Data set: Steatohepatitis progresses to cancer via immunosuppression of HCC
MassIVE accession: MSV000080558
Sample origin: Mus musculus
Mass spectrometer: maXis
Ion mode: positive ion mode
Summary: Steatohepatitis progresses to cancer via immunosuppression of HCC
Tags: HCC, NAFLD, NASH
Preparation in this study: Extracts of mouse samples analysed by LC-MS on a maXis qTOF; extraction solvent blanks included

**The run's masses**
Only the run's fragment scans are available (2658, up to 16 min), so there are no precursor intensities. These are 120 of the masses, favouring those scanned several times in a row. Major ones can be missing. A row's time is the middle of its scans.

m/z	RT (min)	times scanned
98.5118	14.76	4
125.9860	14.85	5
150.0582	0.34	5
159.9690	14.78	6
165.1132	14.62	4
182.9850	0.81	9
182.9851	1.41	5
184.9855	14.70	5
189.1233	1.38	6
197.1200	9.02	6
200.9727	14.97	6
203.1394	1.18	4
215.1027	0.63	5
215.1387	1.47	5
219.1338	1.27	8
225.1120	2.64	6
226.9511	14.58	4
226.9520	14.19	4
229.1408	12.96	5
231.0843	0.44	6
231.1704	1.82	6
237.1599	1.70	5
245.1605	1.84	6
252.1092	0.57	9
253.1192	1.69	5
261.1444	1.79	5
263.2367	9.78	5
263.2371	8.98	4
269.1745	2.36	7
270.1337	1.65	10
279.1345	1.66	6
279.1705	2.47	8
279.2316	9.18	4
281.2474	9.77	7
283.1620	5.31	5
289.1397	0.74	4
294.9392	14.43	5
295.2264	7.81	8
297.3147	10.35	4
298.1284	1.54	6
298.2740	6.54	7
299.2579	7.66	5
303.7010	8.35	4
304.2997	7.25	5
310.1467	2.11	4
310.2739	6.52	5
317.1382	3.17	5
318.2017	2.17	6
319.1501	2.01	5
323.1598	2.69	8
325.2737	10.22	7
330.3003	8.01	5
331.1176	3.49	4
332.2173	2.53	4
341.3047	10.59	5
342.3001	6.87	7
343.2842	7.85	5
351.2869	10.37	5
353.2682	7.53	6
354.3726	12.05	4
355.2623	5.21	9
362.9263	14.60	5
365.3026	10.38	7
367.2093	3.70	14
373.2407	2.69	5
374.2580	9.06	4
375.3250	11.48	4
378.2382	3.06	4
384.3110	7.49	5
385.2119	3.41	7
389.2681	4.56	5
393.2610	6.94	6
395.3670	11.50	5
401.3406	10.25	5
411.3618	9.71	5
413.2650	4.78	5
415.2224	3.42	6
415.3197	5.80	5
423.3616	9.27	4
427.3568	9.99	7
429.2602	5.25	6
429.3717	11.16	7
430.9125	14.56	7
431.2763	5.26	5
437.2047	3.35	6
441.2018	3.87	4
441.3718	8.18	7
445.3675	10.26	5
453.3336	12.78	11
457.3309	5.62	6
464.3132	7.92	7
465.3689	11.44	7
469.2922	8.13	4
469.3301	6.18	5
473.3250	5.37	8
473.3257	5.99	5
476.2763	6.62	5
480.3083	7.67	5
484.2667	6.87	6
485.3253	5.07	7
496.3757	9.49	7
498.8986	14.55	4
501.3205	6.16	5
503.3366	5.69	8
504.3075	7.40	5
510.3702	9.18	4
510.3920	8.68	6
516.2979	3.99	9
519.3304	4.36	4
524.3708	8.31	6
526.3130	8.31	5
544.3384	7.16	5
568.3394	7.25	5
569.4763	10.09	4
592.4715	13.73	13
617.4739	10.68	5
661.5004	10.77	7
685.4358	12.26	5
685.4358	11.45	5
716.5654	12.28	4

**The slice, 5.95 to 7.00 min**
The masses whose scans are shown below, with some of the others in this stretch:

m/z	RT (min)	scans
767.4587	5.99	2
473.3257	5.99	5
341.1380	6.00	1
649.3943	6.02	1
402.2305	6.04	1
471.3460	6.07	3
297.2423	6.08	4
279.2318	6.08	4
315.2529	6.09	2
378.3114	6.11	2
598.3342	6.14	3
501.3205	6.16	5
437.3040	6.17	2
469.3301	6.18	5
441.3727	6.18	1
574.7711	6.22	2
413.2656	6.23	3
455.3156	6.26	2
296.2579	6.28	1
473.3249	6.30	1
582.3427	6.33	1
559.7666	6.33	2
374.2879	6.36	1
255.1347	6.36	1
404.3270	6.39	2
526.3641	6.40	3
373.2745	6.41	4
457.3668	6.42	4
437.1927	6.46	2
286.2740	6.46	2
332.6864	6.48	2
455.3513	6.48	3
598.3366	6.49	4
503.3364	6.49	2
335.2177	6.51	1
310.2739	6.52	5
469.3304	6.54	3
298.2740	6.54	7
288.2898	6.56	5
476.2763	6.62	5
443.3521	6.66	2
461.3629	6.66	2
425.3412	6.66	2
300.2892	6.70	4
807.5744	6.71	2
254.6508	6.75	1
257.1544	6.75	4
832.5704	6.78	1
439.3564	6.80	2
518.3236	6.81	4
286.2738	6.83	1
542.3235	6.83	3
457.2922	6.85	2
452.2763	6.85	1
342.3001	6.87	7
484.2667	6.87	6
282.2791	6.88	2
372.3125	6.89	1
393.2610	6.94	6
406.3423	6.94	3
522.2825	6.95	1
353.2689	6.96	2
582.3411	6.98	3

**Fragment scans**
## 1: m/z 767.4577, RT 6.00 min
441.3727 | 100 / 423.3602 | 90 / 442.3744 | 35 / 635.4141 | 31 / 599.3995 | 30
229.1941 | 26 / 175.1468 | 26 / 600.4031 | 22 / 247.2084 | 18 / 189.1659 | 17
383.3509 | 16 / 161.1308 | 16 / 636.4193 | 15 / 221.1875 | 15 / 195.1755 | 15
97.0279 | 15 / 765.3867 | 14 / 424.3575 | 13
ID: The ion is C41H67O13+.

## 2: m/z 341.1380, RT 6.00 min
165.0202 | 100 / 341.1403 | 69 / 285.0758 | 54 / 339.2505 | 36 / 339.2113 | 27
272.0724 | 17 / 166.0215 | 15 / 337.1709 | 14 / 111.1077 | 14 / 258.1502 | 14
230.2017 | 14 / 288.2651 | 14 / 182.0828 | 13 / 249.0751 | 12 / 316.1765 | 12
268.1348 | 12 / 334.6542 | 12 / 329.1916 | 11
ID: Ion formula probably C20H21O5+. Much of the strong signal is not assigned to this ion.

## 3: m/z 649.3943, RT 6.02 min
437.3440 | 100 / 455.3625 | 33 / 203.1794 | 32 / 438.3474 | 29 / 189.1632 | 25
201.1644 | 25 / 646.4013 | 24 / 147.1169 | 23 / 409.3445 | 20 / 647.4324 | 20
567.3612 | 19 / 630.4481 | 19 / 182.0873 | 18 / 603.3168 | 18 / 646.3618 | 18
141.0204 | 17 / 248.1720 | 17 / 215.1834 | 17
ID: Ion formula probably C36H57O10+. Much of the strong signal is not assigned to this ion.

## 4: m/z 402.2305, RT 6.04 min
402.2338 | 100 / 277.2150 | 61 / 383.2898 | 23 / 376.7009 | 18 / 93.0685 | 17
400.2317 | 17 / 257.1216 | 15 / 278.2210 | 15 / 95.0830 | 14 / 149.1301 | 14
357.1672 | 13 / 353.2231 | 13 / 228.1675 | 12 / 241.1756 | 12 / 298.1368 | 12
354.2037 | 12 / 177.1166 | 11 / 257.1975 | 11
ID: Unknown.

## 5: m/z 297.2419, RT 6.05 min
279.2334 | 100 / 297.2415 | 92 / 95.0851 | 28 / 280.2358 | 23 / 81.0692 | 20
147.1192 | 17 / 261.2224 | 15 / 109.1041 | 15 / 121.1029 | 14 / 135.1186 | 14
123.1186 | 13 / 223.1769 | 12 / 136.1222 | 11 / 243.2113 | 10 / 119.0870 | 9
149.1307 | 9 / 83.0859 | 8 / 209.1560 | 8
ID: The ion is C18H33O3+. A better scan would help confirm this.

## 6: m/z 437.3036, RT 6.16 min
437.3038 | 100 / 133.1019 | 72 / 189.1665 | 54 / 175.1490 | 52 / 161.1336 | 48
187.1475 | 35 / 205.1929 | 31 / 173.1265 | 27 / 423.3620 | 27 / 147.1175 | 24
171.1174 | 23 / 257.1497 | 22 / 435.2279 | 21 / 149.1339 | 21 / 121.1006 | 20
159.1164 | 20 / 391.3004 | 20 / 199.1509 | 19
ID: Ion formula probably C29H41O3+.

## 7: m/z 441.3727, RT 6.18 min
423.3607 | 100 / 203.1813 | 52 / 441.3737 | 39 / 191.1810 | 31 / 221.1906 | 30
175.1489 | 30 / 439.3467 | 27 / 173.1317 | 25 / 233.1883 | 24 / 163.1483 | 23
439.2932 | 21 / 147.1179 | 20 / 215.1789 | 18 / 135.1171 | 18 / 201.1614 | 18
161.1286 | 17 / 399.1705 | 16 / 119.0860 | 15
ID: The ion is C30H49O2+.

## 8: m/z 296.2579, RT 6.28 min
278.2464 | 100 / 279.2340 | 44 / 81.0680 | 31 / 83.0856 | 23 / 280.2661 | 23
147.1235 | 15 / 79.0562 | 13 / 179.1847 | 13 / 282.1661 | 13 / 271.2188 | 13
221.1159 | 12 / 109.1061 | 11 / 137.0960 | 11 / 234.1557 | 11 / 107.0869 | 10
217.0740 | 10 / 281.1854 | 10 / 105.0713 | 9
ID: The ion is C18H34NO2+.

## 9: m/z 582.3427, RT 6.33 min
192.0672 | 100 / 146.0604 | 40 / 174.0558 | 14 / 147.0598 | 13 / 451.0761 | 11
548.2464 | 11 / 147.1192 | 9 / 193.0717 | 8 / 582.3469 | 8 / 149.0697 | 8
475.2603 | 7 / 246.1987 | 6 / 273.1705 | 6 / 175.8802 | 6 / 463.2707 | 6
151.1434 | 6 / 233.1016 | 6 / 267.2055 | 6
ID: The ion is C34H48NO7+. A better scan would help confirm this.

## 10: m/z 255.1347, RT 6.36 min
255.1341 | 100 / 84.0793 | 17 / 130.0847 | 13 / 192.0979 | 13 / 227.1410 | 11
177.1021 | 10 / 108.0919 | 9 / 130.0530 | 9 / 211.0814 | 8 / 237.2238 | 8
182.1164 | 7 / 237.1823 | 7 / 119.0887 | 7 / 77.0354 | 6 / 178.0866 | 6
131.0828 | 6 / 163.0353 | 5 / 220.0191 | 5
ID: The ion is C12H19N2O4+. A better scan would help confirm this.

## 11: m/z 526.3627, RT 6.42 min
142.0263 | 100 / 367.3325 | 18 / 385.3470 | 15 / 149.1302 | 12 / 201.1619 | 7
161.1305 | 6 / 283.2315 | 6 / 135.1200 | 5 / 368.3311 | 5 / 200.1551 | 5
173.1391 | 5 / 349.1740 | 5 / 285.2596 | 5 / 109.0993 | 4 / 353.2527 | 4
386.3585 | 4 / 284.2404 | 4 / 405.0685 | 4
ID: Ion formula probably C29H53NO5P+. A better scan would help confirm this.
Assigned peaks: 142.0263 C2H9NO4P+; 368.3311 C26H42N+; 385.3470 C27H45O+
Ranked candidates for C29H49O5P [M+NH4]+: COP(=O)(O)C(=O)OC1CCC2(C)C(=CCC3C2CCC2(C)C(C(C)CCCC(C)C)CCC32)C1 (11%); something else (89%)

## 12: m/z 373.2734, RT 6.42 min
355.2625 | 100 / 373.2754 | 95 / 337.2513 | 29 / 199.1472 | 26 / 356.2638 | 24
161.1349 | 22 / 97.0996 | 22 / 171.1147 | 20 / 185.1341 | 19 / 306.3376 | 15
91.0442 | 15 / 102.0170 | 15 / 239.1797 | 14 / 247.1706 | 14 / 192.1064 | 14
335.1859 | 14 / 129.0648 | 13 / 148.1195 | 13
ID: The ion is C24H37O3+. Much of the strong signal is not assigned to this ion.

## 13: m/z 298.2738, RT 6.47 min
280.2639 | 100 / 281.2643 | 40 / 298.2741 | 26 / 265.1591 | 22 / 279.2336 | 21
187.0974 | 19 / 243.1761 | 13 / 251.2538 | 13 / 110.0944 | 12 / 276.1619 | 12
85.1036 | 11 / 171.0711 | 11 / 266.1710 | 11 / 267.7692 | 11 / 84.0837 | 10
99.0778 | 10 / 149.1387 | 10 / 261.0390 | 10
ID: The ion is C18H36NO2+. Much of the strong signal is not assigned to this ion.

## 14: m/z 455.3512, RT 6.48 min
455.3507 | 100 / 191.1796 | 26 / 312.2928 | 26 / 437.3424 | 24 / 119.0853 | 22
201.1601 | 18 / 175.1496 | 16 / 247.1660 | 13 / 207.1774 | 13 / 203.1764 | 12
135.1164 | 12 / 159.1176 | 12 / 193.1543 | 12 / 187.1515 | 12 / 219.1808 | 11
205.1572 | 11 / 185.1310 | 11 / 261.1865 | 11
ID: The ion is C30H47O3+. A better scan would help confirm this.

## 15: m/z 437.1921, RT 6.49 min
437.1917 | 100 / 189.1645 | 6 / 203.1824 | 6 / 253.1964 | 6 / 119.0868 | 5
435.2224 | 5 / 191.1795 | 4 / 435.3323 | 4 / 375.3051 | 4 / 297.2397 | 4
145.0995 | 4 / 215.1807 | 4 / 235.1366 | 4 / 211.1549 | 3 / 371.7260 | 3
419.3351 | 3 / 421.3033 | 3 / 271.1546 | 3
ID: Ion formula probably C24H30NaO6+. A better scan would help confirm this.

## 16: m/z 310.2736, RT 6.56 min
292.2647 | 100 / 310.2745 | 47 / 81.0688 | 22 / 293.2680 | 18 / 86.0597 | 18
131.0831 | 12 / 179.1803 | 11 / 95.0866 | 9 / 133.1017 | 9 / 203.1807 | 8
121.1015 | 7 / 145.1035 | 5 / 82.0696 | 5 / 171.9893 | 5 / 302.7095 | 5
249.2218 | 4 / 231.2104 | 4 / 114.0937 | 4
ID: The ion is C19H36NO2+. A better scan would help confirm this.
Assigned peaks: 86.0597 C4H8NO+; 121.1015 C9H13+; 133.1017 C10H13+; 179.1803 C13H23+; 231.2104 C17H27+; 249.2218 C17H29O+; 292.2647 C19H34NO+; 310.2745 C19H36NO2+ (precursor)

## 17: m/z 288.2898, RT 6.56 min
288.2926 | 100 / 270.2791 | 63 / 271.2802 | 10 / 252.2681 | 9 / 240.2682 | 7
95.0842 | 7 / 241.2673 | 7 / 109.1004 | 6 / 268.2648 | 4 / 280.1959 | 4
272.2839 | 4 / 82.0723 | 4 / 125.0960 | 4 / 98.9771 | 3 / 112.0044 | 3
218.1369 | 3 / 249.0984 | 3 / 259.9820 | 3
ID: Mass differences fit H2O to 270.2791, 2 H2O to 252.2681. Candidate ion formulas, none certain: C17H38NO2+ 0.82. If right, neutral C17H37NO2, [M+H]+. If C17H38NO2+: assigned product ions: 270.2791 C17H36NO+, 252.2681 C17H34N+, 240.2682 C16H34N+, 125.0960 C8H13O+, 109.1004 C8H13+.

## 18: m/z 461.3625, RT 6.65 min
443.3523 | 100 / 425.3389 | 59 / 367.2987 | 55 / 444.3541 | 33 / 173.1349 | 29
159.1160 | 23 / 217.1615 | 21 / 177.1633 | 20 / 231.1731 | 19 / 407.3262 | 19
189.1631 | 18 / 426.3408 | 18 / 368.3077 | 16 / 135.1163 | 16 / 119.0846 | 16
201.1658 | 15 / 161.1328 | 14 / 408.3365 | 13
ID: The ion is C29H49O4+. A better scan would help confirm this.
Assigned peaks: 119.0846 C9H11+; 135.1163 C10H15+; 159.1160 C12H15+; 161.1328 C12H17+; 177.1633 C13H21+; 189.1631 C14H21+; 367.2987 C26H39O+; 368.3077 C26H40O+•; 443.3523 C29H47O3+

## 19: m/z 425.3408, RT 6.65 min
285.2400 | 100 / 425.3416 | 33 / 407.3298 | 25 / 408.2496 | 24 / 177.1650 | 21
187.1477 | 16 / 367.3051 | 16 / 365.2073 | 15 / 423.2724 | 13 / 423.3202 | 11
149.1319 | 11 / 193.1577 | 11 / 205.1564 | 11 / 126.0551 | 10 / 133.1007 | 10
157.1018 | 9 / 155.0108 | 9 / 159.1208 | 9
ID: Ion formula probably C29H45O2+. Much of the strong signal is not assigned to this ion.

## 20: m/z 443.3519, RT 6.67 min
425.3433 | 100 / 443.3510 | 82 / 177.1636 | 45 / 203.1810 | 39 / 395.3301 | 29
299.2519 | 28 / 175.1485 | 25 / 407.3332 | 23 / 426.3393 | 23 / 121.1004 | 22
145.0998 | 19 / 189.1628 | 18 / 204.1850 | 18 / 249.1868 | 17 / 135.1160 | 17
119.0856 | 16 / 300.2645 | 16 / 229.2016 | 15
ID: The ion is C29H47O3+. A better scan would help confirm this.

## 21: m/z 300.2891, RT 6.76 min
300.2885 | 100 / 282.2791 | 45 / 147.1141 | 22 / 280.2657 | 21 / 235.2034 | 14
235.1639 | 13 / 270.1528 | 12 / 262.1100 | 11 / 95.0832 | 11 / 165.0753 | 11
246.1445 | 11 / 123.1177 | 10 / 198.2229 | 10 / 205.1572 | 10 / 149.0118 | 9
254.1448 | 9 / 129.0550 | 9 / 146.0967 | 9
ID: The ion is C18H38NO2+.

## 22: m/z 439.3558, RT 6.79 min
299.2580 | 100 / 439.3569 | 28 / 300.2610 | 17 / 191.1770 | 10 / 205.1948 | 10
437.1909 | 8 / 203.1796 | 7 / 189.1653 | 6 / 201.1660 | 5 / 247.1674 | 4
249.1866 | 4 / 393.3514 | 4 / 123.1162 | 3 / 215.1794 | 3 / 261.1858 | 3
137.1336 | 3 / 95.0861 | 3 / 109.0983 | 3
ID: The ion is C30H47O2+. A better scan would help confirm this. Much of the strong signal is not assigned to this ion.

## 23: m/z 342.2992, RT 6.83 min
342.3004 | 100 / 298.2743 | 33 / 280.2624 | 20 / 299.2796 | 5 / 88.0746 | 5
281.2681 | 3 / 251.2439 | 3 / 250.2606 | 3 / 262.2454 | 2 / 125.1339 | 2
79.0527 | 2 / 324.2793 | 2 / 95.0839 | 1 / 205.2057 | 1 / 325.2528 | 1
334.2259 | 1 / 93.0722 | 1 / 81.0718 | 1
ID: The ion is C20H40NO3+. A better scan would help confirm this.
Assigned peaks: 280.2624 C18H34NO+; 298.2743 C18H36NO2+; 342.3004 C20H40NO3+ (precursor)
Ranked candidates for C20H39NO3 [M+H]+: CCCCCCC=CCCCC(CCC(C(=O)O)C(C)O)CNC (11%); 4-(2-aminoethyl)-2-(1-hydroxyethyl)hexadec-9-enoic acid, CCCCCCC=CCCCCC(CCN)CC(C(=O)O)C(C)O (3%); something else (86%)

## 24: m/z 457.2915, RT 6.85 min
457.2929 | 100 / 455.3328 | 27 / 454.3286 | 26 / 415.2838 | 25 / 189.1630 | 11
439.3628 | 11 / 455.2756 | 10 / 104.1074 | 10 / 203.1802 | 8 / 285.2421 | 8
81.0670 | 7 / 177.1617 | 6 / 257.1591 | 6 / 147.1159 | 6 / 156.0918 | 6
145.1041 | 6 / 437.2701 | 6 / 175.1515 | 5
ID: By mass alone: 104.1074 C5H14NO+. Often a marker: 104.1074 (choline); isomers are possible.

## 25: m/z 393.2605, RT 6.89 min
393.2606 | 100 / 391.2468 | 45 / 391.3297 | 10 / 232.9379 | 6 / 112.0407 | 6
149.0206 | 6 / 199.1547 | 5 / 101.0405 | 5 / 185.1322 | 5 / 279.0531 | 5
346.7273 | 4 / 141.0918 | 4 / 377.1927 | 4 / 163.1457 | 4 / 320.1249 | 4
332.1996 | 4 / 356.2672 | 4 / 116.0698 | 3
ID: Ion formula probably C21H38NaO5+. A better scan would help confirm this.

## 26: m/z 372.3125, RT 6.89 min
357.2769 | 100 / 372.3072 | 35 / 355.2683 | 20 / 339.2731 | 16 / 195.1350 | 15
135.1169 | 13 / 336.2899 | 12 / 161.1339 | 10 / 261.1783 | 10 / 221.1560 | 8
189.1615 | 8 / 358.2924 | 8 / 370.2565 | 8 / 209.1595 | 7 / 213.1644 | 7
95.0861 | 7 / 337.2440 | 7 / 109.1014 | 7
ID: By mass alone: 135.1169 C10H15+, 109.1014 C8H13+, 95.0861 C7H11+.

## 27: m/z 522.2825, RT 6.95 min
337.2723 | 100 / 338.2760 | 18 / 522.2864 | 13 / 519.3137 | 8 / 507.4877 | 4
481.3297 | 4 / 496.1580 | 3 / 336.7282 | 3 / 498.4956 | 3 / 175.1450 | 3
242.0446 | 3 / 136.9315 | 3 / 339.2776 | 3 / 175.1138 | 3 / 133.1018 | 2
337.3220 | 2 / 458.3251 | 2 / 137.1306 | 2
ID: Ion formula probably C24H45NO9P+.

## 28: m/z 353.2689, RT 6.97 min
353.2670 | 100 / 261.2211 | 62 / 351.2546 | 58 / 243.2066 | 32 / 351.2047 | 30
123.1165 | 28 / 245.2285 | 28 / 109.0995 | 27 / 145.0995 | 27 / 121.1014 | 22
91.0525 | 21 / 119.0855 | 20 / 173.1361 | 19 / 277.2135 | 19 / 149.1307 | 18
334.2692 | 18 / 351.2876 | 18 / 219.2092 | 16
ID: By mass alone: 123.1165 C9H15+, 121.1014 C9H13+, 119.0855 C9H11+.

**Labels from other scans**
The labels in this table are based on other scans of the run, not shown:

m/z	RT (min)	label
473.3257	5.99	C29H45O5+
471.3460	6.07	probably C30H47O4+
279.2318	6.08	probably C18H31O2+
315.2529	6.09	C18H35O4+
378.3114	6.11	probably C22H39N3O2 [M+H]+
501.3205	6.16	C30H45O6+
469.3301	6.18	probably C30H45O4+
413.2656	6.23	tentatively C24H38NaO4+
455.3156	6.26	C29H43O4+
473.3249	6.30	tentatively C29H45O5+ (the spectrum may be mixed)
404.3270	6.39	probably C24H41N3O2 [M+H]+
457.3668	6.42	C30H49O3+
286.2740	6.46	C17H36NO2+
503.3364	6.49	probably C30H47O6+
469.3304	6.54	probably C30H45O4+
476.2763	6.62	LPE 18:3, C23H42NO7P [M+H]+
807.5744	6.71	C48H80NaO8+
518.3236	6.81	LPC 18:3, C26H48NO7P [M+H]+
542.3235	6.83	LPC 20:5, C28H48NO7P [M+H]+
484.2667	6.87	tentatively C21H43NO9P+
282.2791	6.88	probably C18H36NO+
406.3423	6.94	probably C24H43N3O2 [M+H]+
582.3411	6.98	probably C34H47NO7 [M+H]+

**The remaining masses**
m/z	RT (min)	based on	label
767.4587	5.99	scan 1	probably C41H67O13+
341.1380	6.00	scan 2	tentatively C20H21O5+ (the spectrum may be mixed)
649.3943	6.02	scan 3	tentatively C36H57O10+ (the spectrum may be mixed)
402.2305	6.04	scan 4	unassigned
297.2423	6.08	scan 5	probably C18H33O3+
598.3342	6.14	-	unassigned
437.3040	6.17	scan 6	tentatively C29H41O3+
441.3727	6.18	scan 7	probably C30H49O2+
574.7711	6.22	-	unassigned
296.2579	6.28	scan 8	probably C18H34NO2+
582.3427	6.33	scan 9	probably C34H48NO7+
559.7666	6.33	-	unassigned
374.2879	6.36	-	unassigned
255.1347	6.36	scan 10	probably C12H19N2O4+
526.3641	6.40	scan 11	tentatively C29H53NO5P+
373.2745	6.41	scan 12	probably C24H37O3+ (the spectrum may be mixed)
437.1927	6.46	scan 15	tentatively C24H30NaO6+
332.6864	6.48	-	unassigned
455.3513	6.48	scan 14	probably C30H47O3+
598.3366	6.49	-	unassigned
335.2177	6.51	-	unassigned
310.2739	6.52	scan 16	probably C19H36NO2+
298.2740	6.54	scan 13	probably C18H36NO2+ (the spectrum may be mixed)
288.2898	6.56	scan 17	unassigned
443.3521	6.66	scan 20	probably C29H47O3+
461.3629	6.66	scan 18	probably C29H49O4+
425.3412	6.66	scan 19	tentatively C29H45O2+ (the spectrum may be mixed)
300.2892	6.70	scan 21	probably C18H38NO2+
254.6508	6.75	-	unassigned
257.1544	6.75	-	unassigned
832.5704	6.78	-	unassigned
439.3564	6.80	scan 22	probably C30H47O2+ (the spectrum may be mixed)
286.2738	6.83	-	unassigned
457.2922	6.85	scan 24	unassigned
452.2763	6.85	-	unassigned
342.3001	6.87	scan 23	probably C20H40NO3+
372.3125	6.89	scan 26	unassigned
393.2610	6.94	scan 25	tentatively C21H38NaO5+
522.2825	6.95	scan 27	tentatively C24H45NO9P+
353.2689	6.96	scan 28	unassigned